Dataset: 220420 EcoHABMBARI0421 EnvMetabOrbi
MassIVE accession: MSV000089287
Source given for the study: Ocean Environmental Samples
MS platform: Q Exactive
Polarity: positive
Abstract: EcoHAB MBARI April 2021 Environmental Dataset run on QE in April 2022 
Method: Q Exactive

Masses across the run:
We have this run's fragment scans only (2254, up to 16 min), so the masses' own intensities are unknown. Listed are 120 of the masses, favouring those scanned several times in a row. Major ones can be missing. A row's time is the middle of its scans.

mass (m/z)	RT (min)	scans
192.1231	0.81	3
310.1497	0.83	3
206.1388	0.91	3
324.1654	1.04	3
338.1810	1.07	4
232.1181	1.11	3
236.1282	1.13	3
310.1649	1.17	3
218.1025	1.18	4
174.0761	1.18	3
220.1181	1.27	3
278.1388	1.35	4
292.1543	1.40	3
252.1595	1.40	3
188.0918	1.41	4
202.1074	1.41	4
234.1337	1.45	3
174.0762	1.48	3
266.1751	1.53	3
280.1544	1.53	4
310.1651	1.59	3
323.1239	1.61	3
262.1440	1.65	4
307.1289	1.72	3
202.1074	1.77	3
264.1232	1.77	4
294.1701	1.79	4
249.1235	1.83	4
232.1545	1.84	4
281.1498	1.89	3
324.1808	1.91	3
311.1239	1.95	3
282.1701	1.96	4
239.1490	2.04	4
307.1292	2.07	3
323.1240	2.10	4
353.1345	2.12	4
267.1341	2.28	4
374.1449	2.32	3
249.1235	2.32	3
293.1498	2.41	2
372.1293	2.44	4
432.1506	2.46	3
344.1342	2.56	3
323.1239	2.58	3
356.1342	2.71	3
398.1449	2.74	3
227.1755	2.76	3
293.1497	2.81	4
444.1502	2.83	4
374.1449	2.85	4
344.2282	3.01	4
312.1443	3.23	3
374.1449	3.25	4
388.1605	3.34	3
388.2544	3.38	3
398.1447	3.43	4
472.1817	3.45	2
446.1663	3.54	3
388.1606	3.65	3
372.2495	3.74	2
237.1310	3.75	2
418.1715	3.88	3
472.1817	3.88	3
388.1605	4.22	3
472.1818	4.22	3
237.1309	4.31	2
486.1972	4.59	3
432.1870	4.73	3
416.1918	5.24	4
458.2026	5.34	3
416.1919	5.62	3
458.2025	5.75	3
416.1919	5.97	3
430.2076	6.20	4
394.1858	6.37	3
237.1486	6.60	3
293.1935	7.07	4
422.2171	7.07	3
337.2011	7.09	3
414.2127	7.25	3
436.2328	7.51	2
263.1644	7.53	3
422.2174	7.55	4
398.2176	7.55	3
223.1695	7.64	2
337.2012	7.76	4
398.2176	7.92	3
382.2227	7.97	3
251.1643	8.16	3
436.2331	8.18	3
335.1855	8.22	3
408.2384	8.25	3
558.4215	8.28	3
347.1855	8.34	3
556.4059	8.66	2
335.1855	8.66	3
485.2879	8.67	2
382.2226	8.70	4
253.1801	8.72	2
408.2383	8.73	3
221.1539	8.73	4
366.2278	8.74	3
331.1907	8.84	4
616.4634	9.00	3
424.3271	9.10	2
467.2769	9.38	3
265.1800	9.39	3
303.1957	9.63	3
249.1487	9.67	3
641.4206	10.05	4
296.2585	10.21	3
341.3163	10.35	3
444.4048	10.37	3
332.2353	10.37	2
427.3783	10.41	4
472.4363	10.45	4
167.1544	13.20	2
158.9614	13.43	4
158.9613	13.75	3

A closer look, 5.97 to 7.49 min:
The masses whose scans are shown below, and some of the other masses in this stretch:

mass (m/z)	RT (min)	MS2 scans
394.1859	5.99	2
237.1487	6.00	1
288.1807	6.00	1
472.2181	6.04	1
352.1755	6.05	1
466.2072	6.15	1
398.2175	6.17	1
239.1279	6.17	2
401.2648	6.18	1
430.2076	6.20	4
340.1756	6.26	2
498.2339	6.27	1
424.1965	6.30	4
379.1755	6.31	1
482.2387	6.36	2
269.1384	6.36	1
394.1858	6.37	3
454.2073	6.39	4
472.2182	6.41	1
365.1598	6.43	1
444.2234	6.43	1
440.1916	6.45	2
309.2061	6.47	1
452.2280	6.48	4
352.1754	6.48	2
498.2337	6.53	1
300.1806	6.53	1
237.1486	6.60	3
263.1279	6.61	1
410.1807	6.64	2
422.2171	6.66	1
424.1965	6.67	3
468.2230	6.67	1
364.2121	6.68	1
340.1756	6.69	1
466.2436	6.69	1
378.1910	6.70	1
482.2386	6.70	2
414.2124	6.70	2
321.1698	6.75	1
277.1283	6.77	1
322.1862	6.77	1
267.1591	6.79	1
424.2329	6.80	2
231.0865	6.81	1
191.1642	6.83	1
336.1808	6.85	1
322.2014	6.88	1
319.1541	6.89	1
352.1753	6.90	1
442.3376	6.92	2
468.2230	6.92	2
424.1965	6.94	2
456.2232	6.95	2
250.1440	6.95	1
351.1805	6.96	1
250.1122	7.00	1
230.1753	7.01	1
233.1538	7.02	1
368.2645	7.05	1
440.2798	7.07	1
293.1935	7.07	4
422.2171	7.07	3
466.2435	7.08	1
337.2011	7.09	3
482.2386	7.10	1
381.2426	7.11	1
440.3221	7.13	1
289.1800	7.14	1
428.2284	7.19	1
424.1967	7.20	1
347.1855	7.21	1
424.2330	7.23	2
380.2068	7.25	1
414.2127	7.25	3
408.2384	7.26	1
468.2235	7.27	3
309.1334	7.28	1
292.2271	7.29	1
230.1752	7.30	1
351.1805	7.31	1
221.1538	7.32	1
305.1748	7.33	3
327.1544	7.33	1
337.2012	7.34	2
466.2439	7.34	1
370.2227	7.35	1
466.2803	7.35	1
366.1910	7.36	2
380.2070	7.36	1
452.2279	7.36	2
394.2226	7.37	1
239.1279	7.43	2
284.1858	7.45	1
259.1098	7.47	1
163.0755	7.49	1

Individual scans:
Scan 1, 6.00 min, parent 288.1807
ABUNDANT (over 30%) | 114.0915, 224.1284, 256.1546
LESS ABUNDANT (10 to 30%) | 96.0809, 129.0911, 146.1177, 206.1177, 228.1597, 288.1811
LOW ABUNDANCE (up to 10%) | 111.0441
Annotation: Ion C14H26NO5+, likely [M+H]+ of C14H25NO5; structure open. Estimated probability 1.00.
Peak formulas, by exact mass:
  m/z 288.1811 C14H26NO5+ precursor
  m/z 256.1546 C13H22NO4+ (CH4O lost)
  m/z 228.1597 C12H22NO3+ (C2H4O2 lost)
  m/z 224.1284 C12H18NO3+
  m/z 206.1177 C12H16NO2+
  m/z 146.1177 C7H16NO2+
  m/z 129.0911 C7H13O2+
  m/z 114.0915 C6H12NO+
  m/z 111.0441 C6H7O2+
  m/z 96.0809 C6H10N+
Structure candidates for C14H25NO5 [M+H]+, most likely first:
  COC(=O)CCCCCNC(=O)CCCCCC(=O)O (in silico) 0.10
  COC(=O)CCCCCNC(=O)CCCCC(=O)OC (in silico) 0.05
  something else 0.85

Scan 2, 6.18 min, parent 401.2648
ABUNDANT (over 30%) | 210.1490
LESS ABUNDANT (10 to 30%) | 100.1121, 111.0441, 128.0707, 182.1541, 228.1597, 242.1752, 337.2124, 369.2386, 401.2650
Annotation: Ion C20H37N2O6+, likely [M+H]+ of C20H36N2O6; structure open. Estimated probability 1.00. Class: Fatty Acyls.
Peak formulas, by exact mass:
  m/z 401.2650 C20H37N2O6+ precursor
  m/z 369.2386 C19H33N2O5+ (CH4O lost)
  m/z 337.2124 C18H29N2O4+
  m/z 242.1752 C13H24NO3+
  m/z 228.1597 C12H22NO3+
  m/z 210.1490 C12H20NO2+
  m/z 182.1541 C11H20NO+
  m/z 128.0707 C6H10NO2+
  m/z 111.0441 C6H7O2+
  m/z 100.1121 C6H14N+
Structure candidates for C20H36N2O6 [M+H]+, most likely first:
  COC(=O)CCCCC(=O)NCCCCCCNC(=O)CCCCC(=O)OC 0.24
  O=C(O)CCCCCC(=O)NCCCCCCNC(=O)CCCCCC(=O)O 0.03
  something else 0.73

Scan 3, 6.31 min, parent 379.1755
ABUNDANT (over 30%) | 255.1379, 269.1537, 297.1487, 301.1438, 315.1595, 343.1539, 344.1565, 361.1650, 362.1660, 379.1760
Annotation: Ion C20H27O7+, likely [M+H]+ of C20H26O7; structure open. Estimated probability 0.92.
Peak formulas, by exact mass:
  m/z 379.1760 C20H27O7+ precursor
  m/z 361.1650 C20H25O6+ (H2O lost)
  m/z 343.1539 C20H23O5+ (2 H2O lost)
  m/z 315.1595 C19H23O4+ (CH2O2 + H2O lost)
  m/z 301.1438 C18H21O4+ (C2H6O3 lost)
  m/z 297.1487 C19H21O3+
  m/z 269.1537 C18H21O2+
  m/z 255.1379 C17H19O2+
Structure candidates for C20H26O7 [M+H]+, most likely first:
  Chaparrinone, CC1=CC(=O)C(O)C2(C)C1CC1OC(=O)CC3C(C)C(O)C4(O)OCC13C42 0.19
  COC1=C(CO)C2CC(=O)OC3CC4CCC(O)C(=O)C4(C)C(C1=O)C32C 0.09
  CC1CC(C)(O)C(=O)C2CC3C(O)C4(C)OC25C(C(=O)OC35CC4C)C1=O 0.04
  something else 0.68

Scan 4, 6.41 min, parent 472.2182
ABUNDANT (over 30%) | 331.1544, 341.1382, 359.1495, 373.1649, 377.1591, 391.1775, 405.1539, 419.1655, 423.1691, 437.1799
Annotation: Ion C22H34NO10+, likely [M+NH4]+ of C22H30O10; structure open. Estimated probability 0.94.
Peak formulas, by exact mass:
  m/z 437.1799 C22H29O9+ (H2O + NH3 lost)
  m/z 405.1539 C21H25O8+
  m/z 377.1591 C20H25O7+
  m/z 373.1649 C21H25O6+
  m/z 359.1495 C20H23O6+
  m/z 341.1382 C20H21O5+
  m/z 331.1544 C19H23O5+

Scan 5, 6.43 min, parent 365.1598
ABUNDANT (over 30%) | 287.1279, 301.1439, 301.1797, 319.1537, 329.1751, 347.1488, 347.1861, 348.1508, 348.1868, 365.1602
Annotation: Composition C19H25O7+; not identified further. Estimated probability 1.00.
Peak formulas, by exact mass:
  m/z 365.1602 C19H25O7+ precursor
  m/z 347.1488 C19H23O6+ (H2O lost)
  m/z 319.1537 C18H23O5+ (CH2O2 lost)
  m/z 301.1439 C18H21O4+ (CH2O2 + H2O lost)
  m/z 287.1279 C17H19O4+ (C2H6O3 lost)

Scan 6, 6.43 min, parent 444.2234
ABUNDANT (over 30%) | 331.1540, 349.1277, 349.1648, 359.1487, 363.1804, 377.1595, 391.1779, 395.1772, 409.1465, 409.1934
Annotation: Composition C21H34NO9+; not identified further. Estimated probability 0.98.
Peak formulas, by exact mass:
  m/z 377.1595 C20H25O7+
  m/z 363.1804 C20H27O6+
  m/z 359.1487 C20H23O6+
  m/z 349.1648 C19H25O6+
  m/z 349.1277 C18H21O7+
  m/z 331.1540 C19H23O5+

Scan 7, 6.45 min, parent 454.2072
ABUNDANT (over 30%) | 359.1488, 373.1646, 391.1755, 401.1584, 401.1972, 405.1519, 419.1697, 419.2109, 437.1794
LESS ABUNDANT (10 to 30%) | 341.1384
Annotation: Ion C22H32NO9+, likely [M+NH4]+ of C22H28O9; structure open. Estimated probability 0.88. Class: Prenol lipids.
Peak formulas, by exact mass:
  m/z 419.1697 C22H27O8+ (H2O + NH3 lost)
  m/z 391.1755 C21H27O7+ (CH5NO2 lost)
  m/z 373.1646 C21H25O6+
  m/z 359.1488 C20H23O6+
  m/z 341.1384 C20H21O5+

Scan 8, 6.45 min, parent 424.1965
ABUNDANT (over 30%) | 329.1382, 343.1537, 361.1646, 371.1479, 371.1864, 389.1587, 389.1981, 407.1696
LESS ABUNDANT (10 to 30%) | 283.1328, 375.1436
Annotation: Ion C21H30NO8+, likely [M+NH4]+ of C21H26O8; structure open. Estimated probability 0.96.
Peak formulas, by exact mass:
  m/z 407.1696 C21H27O8+ (NH3 lost)
  m/z 375.1436 C20H23O7+
  m/z 361.1646 C20H25O6+ (CH5NO2 lost)
  m/z 343.1537 C20H23O5+
  m/z 329.1382 C19H21O5+
  m/z 283.1328 C18H19O3+

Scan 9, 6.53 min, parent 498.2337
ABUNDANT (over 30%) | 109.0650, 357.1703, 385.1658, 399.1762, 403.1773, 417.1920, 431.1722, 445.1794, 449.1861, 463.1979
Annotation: Ion C24H36NO10+, likely [M+NH4]+ of C24H32O10; structure open. Estimated probability 0.94.
Peak formulas, by exact mass:
  m/z 463.1979 C24H31O9+ (H2O + NH3 lost)
  m/z 417.1920 C23H29O7+
  m/z 385.1658 C22H25O6+
  m/z 357.1703 C21H25O5+
  m/z 109.0650 C7H9O+

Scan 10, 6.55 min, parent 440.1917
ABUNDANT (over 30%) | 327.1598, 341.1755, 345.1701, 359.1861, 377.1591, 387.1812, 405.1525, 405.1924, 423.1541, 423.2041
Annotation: Ion C21H30NO9+, likely [M+NH4]+ of C21H26O9; structure open. Estimated probability 0.93.
Peak formulas, by exact mass:
  m/z 377.1591 C20H25O7+ (CH5NO2 lost)
  m/z 345.1701 C20H25O5+ (CH5NO4 lost)
  m/z 327.1598 C20H23O4+

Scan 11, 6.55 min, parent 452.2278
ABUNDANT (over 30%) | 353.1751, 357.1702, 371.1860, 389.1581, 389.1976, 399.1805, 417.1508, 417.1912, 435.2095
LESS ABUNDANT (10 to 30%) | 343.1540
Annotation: Ion C23H34NO8+, likely [M+NH4]+ of C23H30O8; structure open. Estimated probability 0.96.
Peak formulas, by exact mass:
  m/z 417.1912 C23H29O7+ (H2O + NH3 lost)
  m/z 399.1805 C23H27O6+ (2 H2O + NH3 lost)
  m/z 371.1860 C22H27O5+
  m/z 357.1702 C21H25O5+
  m/z 353.1751 C22H25O4+
  m/z 343.1540 C20H23O5+

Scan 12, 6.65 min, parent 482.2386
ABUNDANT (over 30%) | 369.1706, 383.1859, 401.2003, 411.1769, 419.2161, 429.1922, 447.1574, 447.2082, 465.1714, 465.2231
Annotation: Composition C24H36NO9+; not identified further. Estimated probability 0.99.
Peak formulas, by exact mass:
  m/z 429.1922 C24H29O7+ (2 H2O + NH3 lost)
  m/z 419.2161 C19H33NO9+•
  m/z 383.1859 C23H27O5+
  m/z 369.1706 C22H25O5+

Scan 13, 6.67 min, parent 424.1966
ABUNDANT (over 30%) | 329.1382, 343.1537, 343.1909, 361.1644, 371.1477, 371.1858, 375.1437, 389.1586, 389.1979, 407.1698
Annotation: Ion C21H30NO8+, likely [M+NH4]+ of C21H26O8; structure open. Estimated probability 0.95.
Peak formulas, by exact mass:
  m/z 407.1698 C21H27O8+ (NH3 lost)
  m/z 375.1437 C20H23O7+
  m/z 361.1644 C20H25O6+ (CH5NO2 lost)
  m/z 343.1537 C20H23O5+
  m/z 329.1382 C19H21O5+

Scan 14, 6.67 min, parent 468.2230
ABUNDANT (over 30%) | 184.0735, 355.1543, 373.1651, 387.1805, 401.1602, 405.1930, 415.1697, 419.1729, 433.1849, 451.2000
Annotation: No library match. No formula scored well.

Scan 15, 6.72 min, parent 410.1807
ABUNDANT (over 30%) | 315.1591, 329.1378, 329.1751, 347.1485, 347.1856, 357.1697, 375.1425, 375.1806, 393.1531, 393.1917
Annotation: Ion C20H28NO8+, likely [M+NH4]+ of C20H24O8; structure open. Estimated probability 0.93.
Peak formulas, by exact mass:
  m/z 347.1485 C19H23O6+ (CH5NO2 lost)
  m/z 329.1378 C19H21O5+
  m/z 315.1591 C19H23O4+ (CH5NO4 lost)

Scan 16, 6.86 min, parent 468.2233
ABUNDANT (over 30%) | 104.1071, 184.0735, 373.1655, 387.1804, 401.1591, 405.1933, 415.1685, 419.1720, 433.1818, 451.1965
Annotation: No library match. No formula scored well. Precursor loses NH3 to 451.1965. Small ions: 104.1071 C5H14NO+. Possible markers: 104.1071 (choline).

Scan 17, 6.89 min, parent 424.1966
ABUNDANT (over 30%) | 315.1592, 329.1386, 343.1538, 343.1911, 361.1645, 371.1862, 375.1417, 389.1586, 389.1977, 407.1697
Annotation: Composition C21H30NO8+; not identified further. Estimated probability 1.00.
Peak formulas, by exact mass:
  m/z 407.1697 C21H27O8+ (NH3 lost)
  m/z 361.1645 C20H25O6+ (CH5NO2 lost)
  m/z 343.1538 C20H23O5+
  m/z 329.1386 C19H21O5+
  m/z 315.1592 C19H23O4+

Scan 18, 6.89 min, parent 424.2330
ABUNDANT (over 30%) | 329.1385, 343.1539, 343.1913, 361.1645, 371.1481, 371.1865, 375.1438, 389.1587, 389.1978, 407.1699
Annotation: Composition C22H34NO7+; not identified further. Estimated probability 0.99.
Peak formulas, by exact mass:
  m/z 371.1865 C22H27O5+ (2 H2O + NH3 lost)
  m/z 361.1645 C20H25O6+
  m/z 343.1913 C21H27O4+
  m/z 343.1539 C20H23O5+
  m/z 329.1385 C19H21O5+

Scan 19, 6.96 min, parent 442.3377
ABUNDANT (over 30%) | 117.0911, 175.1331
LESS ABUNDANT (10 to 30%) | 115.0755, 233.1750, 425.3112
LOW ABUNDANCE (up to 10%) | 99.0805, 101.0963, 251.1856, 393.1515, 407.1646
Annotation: [M+NH4]+ of C21H44O8, probably PPG (7), CC(O)COC(C)COC(C)COC(C)COC(C)COC(C)COC(C)CO. Estimated probability 0.73. Class: Organooxygen compounds.
Peak formulas, by exact mass:
  m/z 425.3112 C21H45O8+ (NH3 lost)
  m/z 251.1856 C12H27O5+
  m/z 233.1750 C12H25O4+
  m/z 175.1331 C9H19O3+
  m/z 117.0911 C6H13O2+
  m/z 115.0755 C6H11O2+
  m/z 101.0963 C6H13O+
  m/z 99.0805 C6H11O+
Structure candidates for C21H44O8 [M+NH4]+, most likely first:
  PPG (7), CC(O)COC(C)COC(C)COC(C)COC(C)COC(C)COC(C)CO 0.73
  CC(O)COCC(C)OCC(C)OCC(C)OCC(C)OCC(C)OCC(C)O 0.04
  something else 0.23

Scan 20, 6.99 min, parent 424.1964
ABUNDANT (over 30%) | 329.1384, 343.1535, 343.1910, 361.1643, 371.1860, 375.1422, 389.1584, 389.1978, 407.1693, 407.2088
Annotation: Ion C21H30NO8+, likely [M+NH4]+ of C21H26O8; structure open. Estimated probability 0.93.
Peak formulas, by exact mass:
  m/z 407.1693 C21H27O8+ (NH3 lost)
  m/z 361.1643 C20H25O6+ (CH5NO2 lost)
  m/z 343.1535 C20H23O5+
  m/z 329.1384 C19H21O5+

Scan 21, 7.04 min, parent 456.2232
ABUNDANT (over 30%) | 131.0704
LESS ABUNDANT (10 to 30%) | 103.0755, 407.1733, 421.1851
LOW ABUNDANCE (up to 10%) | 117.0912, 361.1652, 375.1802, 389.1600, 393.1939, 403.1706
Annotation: Ion C22H34NO9+, likely [M+NH4]+ of C22H30O9; structure open. A better scan would help confirm this. Estimated probability 0.92.
Peak formulas, by exact mass:
  m/z 421.1851 C22H29O8+ (H2O + NH3 lost)
  m/z 389.1600 C21H25O7+
  m/z 375.1802 C21H27O6+
  m/z 361.1652 C20H25O6+
  m/z 131.0704 C6H11O3+
  m/z 117.0912 C6H13O2+
  m/z 103.0755 C5H11O2+

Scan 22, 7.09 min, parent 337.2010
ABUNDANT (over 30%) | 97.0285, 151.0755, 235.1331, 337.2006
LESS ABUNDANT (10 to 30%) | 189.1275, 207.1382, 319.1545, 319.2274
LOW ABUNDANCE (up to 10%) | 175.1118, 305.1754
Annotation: Ion C19H29O5+, likely [M+H]+ of C19H28O5; structure open. Estimated probability 0.82.
Peak formulas, by exact mass:
  m/z 337.2006 C19H29O5+ precursor
  m/z 305.1754 C18H25O4+ (CH4O lost)
  m/z 235.1331 C14H19O3+
  m/z 207.1382 C13H19O2+
  m/z 189.1275 C13H17O+
  m/z 175.1118 C12H15O+
  m/z 151.0755 C9H11O2+
  m/z 97.0285 C5H5O2+

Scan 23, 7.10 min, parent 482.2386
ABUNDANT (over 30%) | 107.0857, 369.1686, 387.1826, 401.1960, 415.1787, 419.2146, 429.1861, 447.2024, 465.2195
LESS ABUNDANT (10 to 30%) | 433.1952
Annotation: Composition C24H36NO9+; not identified further. Estimated probability 0.99.
Peak formulas, by exact mass:
  m/z 447.2024 C24H31O8+ (H2O + NH3 lost)
  m/z 419.2146 C19H33NO9+•
  m/z 401.1960 C23H29O6+
  m/z 107.0857 C8H11+

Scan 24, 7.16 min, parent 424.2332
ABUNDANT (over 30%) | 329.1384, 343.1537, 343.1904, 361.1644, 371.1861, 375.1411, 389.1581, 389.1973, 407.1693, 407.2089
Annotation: Ion C22H34NO7+, likely [M+NH4]+ of C22H30O7; structure open. Estimated probability 0.89.
Peak formulas, by exact mass:
  m/z 389.1973 C22H29O6+ (H2O + NH3 lost)
  m/z 371.1861 C22H27O5+ (2 H2O + NH3 lost)
  m/z 361.1644 C20H25O6+
  m/z 343.1904 C21H27O4+
  m/z 343.1537 C20H23O5+
  m/z 329.1384 C19H21O5+

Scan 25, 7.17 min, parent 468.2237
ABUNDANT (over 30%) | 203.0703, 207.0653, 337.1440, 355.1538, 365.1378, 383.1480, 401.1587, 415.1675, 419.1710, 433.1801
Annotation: Ion C23H34NO9+, likely [M+NH4]+ of C23H30O9; structure open. Estimated probability 0.96.
Peak formulas, by exact mass:
  m/z 419.1710 C22H27O8+
  m/z 365.1378 C22H21O5+
  m/z 355.1538 C21H23O5+
  m/z 337.1440 C21H21O4+
  m/z 207.0653 C11H11O4+
  m/z 203.0703 C12H11O3+

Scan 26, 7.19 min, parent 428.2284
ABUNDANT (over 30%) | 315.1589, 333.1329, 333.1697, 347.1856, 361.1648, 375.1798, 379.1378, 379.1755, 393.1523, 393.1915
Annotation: Ion C21H34NO8+, likely [M+NH4]+ of C21H30O8; structure open. Estimated probability 0.95.
Peak formulas, by exact mass:
  m/z 393.1915 C21H29O7+ (H2O + NH3 lost)
  m/z 379.1755 C20H27O7+
  m/z 375.1798 C21H27O6+ (2 H2O + NH3 lost)
  m/z 361.1648 C20H25O6+
  m/z 347.1856 C20H27O5+
  m/z 333.1697 C19H25O5+
  m/z 333.1329 C18H21O6+
  m/z 315.1589 C19H23O4+

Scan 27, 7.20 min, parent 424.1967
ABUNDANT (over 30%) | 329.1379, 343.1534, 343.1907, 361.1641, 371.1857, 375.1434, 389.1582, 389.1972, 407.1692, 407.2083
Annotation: Ion C21H30NO8+, likely [M+NH4]+ of C21H26O8; structure open. Estimated probability 0.92.
Peak formulas, by exact mass:
  m/z 375.1434 C20H23O7+
  m/z 361.1641 C20H25O6+ (CH5NO2 lost)
  m/z 343.1534 C20H23O5+
  m/z 329.1379 C19H21O5+

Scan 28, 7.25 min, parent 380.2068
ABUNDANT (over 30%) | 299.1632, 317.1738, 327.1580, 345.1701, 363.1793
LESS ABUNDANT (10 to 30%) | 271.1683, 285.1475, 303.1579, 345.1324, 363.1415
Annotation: Ion C20H30NO6+, likely [M+NH4]+ of C20H26O6; structure open.

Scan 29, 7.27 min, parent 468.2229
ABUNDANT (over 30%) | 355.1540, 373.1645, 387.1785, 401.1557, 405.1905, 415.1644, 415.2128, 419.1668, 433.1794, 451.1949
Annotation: Ion C23H34NO9+, likely [M+NH4]+ of C23H30O9; structure open. Estimated probability 0.96.
Peak formulas, by exact mass:
  m/z 405.1905 C22H29O7+ (CH5NO2 lost)
  m/z 373.1645 C21H25O6+
  m/z 355.1540 C21H23O5+

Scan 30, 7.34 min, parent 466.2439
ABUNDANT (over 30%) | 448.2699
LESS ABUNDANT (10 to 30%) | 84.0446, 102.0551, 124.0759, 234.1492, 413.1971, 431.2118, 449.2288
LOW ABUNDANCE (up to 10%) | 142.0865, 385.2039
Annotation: Ion C24H36NO8+, likely [M+NH4]+ of C24H32O8; structure open.

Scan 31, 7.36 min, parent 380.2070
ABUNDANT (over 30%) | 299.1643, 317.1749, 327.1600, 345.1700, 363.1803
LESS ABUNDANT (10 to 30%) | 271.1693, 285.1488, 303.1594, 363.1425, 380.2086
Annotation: Ion C20H30NO6+, likely [M+NH4]+ of C20H26O6; structure open. Estimated probability 0.98.
Peak formulas, by exact mass:
  m/z 380.2086 C20H30NO6+ precursor
  m/z 363.1803 C20H27O6+ (NH3 lost)
  m/z 345.1700 C20H25O5+ (H2O + NH3 lost)
  m/z 327.1600 C20H23O4+ (2 H2O + NH3 lost)
  m/z 317.1749 C19H25O4+ (CH5NO2 lost)
  m/z 303.1594 C18H23O4+ (C2H7NO2 lost)
  m/z 299.1643 C19H23O3+
  m/z 285.1488 C18H21O3+
  m/z 271.1693 C18H23O2+

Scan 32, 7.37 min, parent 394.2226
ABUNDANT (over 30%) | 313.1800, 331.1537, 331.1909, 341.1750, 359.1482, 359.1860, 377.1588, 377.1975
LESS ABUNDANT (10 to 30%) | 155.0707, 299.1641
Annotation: Ion C21H32NO6+, likely [M+NH4]+ of C21H28O6; structure open. Estimated probability 0.97.
Peak formulas, by exact mass:
  m/z 359.1860 C21H27O5+ (H2O + NH3 lost)
  m/z 341.1750 C21H25O4+ (2 H2O + NH3 lost)
  m/z 331.1909 C20H27O4+ (CH5NO2 lost)
  m/z 331.1537 C19H23O5+
  m/z 313.1800 C20H25O3+
  m/z 299.1641 C19H23O3+
  m/z 155.0707 C8H11O3+

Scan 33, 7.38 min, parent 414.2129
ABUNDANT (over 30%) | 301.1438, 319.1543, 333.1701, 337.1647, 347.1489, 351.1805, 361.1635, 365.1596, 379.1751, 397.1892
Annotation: Ion C20H32NO8+, likely [M+NH4]+ of C20H28O8; structure open. Estimated probability 0.94.
Peak formulas, by exact mass:
  m/z 379.1751 C20H27O7+ (H2O + NH3 lost)
  m/z 365.1596 C19H25O7+
  m/z 351.1805 C19H27O6+ (CH5NO2 lost)
  m/z 347.1489 C19H23O6+
  m/z 337.1647 C18H25O6+ (C2H7NO2 lost)
  m/z 333.1701 C19H25O5+
  m/z 319.1543 C18H23O5+
  m/z 301.1438 C18H21O4+

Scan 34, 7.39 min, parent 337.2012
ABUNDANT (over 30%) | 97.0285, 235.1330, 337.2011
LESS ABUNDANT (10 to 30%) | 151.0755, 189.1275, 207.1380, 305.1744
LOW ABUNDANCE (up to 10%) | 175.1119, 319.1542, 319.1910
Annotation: Composition C19H29O5+; not identified further. Estimated probability 1.00.
Peak formulas, by exact mass:
  m/z 337.2011 C19H29O5+ precursor
  m/z 319.1910 C19H27O4+ (H2O lost)
  m/z 305.1744 C18H25O4+ (CH4O lost)
  m/z 235.1330 C14H19O3+
  m/z 207.1380 C13H19O2+
  m/z 189.1275 C13H17O+
  m/z 175.1119 C12H15O+
  m/z 151.0755 C9H11O2+
  m/z 97.0285 C5H5O2+

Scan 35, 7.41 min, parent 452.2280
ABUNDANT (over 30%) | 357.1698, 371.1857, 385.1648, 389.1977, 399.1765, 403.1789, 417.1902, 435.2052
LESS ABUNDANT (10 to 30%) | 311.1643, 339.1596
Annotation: Ion C23H34NO8+, likely [M+NH4]+ of C23H30O8; structure open. Estimated probability 0.94.
Peak formulas, by exact mass:
  m/z 417.1902 C23H29O7+ (H2O + NH3 lost)
  m/z 385.1648 C22H25O6+
  m/z 371.1857 C22H27O5+
  m/z 357.1698 C21H25O5+
  m/z 339.1596 C21H23O4+
  m/z 311.1643 C20H23O3+

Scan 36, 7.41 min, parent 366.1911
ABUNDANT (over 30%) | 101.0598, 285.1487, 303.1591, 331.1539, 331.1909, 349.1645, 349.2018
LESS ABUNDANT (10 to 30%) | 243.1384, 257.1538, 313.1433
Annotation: Ion C19H28NO6+, likely [M+NH4]+ of C19H24O6; structure open. Estimated probability 0.96.
Peak formulas, by exact mass:
  m/z 349.1645 C19H25O6+ (NH3 lost)
  m/z 331.1539 C19H23O5+ (H2O + NH3 lost)
  m/z 313.1433 C19H21O4+ (2 H2O + NH3 lost)
  m/z 303.1591 C18H23O4+ (CH5NO2 lost)
  m/z 285.1487 C18H21O3+
  m/z 257.1538 C17H21O2+
  m/z 243.1384 C16H19O2+
  m/z 101.0598 C5H9O2+

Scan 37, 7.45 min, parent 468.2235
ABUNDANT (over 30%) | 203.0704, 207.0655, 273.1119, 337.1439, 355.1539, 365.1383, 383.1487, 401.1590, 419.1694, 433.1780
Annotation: Ion C23H34NO9+, likely [M+NH4]+ of C23H30O9; structure open. Estimated probability 0.99.
Peak formulas, by exact mass:
  m/z 419.1694 C22H27O8+
  m/z 401.1590 C22H25O7+
  m/z 383.1487 C22H23O6+
  m/z 365.1383 C22H21O5+
  m/z 355.1539 C21H23O5+
  m/z 337.1439 C21H21O4+
  m/z 273.1119 C16H17O4+
  m/z 207.0655 C11H11O4+
  m/z 203.0704 C12H11O3+

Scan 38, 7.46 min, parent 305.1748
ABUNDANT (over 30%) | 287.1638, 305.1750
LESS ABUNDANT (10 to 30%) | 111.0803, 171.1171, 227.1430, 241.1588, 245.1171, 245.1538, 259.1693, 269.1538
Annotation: Composition C18H25O4+; not identified further. Estimated probability 1.00.
Peak formulas, by exact mass:
  m/z 305.1750 C18H25O4+ precursor
  m/z 287.1638 C18H23O3+ (H2O lost)
  m/z 269.1538 C18H21O2+ (2 H2O lost)
  m/z 259.1693 C17H23O2+ (CH2O2 lost)
  m/z 245.1538 C16H21O2+ (C2H4O2 lost)
  m/z 245.1171 C15H17O3+ (C3H8O lost)
  m/z 241.1588 C17H21O+ (CH2O2 + H2O lost)
  m/z 227.1430 C16H19O+ (C2H6O3 lost)
  m/z 171.1171 C13H15+
  m/z 111.0803 C7H11O+

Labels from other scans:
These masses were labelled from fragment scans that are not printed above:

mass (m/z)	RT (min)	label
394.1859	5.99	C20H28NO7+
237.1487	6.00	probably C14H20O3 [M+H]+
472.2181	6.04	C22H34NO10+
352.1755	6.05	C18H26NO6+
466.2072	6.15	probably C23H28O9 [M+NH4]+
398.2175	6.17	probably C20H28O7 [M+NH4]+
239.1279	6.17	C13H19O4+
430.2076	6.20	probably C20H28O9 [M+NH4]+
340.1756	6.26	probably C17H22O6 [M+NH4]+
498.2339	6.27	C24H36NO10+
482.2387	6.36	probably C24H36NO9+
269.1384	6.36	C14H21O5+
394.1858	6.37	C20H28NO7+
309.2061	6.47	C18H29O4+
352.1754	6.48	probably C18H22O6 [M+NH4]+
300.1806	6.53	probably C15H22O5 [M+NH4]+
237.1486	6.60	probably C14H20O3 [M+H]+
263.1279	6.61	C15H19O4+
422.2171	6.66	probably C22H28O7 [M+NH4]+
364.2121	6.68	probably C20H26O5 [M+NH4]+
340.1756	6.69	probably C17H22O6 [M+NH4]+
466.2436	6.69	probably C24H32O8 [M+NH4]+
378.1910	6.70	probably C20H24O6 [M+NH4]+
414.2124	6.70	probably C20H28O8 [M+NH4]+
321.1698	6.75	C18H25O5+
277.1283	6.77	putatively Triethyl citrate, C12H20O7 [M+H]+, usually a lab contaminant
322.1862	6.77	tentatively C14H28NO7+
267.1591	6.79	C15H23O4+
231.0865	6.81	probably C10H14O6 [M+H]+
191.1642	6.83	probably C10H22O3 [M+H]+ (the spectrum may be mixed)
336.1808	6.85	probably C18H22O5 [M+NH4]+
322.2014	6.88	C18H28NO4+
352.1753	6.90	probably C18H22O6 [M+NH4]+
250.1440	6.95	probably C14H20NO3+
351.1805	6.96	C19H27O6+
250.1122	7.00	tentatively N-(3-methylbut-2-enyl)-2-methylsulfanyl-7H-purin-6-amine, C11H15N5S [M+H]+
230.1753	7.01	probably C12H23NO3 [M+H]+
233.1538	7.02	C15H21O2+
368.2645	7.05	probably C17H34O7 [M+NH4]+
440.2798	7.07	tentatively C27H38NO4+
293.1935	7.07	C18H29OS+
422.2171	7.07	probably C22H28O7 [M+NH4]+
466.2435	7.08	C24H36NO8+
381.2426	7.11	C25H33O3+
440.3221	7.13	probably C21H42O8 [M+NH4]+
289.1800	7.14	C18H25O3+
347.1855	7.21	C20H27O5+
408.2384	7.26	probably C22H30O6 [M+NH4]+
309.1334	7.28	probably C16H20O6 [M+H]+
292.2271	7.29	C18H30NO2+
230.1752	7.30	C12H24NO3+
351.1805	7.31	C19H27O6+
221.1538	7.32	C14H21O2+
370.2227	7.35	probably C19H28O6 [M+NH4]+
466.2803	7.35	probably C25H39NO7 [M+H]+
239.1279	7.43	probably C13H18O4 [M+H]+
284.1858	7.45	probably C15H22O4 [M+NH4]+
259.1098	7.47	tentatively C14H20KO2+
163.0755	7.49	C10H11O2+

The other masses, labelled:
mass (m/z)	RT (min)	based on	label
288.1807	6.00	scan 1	probably C14H25NO5 [M+H]+
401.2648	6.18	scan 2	probably C20H36N2O6 [M+H]+
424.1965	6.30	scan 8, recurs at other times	probably C21H26O8 [M+NH4]+ (perhaps background, or a peak's tail)
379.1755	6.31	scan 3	probably C20H26O7 [M+H]+
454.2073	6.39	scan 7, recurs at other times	probably C22H28O9 [M+NH4]+ (perhaps background, or a peak's tail)
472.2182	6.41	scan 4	probably C22H30O10 [M+NH4]+
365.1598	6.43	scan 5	C19H25O7+
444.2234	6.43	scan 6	C21H34NO9+
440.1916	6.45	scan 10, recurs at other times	probably C21H26O9 [M+NH4]+ (perhaps background, or a peak's tail)
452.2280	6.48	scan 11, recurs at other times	probably C23H30O8 [M+NH4]+ (perhaps background, or a peak's tail)
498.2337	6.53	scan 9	probably C24H32O10 [M+NH4]+
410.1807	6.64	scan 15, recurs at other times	probably C20H24O8 [M+NH4]+ (perhaps background, or a peak's tail)
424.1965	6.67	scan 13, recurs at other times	probably C21H26O8 [M+NH4]+ (perhaps background, or a peak's tail)
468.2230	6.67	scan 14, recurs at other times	unlabelled (perhaps background, or a peak's tail)
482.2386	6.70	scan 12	C24H36NO9+
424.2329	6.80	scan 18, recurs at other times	C22H34NO7+ (perhaps background, or a peak's tail)
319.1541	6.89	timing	probably [M+H]+ of the molecule that gives 336.1808 (C18H22O5)
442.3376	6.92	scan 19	likely PPG (7), C21H44O8 [M+NH4]+, usually a lab contaminant
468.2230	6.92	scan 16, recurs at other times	unlabelled (perhaps background, or a peak's tail)
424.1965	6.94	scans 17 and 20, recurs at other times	probably C21H26O8 [M+NH4]+ (perhaps background, or a peak's tail)
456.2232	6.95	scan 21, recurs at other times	probably C22H30O9 [M+NH4]+ (perhaps background, or a peak's tail)
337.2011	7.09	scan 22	probably C19H28O5 [M+H]+
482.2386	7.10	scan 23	C24H36NO9+
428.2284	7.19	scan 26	probably C21H30O8 [M+NH4]+
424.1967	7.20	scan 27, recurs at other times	probably C21H26O8 [M+NH4]+ (perhaps background, or a peak's tail)
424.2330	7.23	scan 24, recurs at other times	probably C22H30O7 [M+NH4]+ (perhaps background, or a peak's tail)
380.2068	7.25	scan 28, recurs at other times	probably C20H26O6 [M+NH4]+ (perhaps background, or a peak's tail)
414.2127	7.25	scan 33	probably C20H28O8 [M+NH4]+
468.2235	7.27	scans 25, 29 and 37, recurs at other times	probably C23H30O9 [M+NH4]+ (perhaps background, or a peak's tail)
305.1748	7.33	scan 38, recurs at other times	C18H25O4+ (perhaps background, or a peak's tail)
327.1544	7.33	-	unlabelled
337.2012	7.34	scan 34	C19H29O5+
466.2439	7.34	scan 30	probably C24H32O8 [M+NH4]+
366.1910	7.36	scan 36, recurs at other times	probably C19H24O6 [M+NH4]+ (perhaps background, or a peak's tail)
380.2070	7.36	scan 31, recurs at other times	probably C20H26O6 [M+NH4]+ (perhaps background, or a peak's tail)
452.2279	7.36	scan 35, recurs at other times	probably C23H30O8 [M+NH4]+ (perhaps background, or a peak's tail)
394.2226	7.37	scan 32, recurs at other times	probably C21H28O6 [M+NH4]+ (perhaps background, or a peak's tail)

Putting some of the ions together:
- At 6.85 min, 2 masses probably come from one molecule, C18H22O5: 336.1808 [M+NH4]+ and 319.1541 [M+H]+.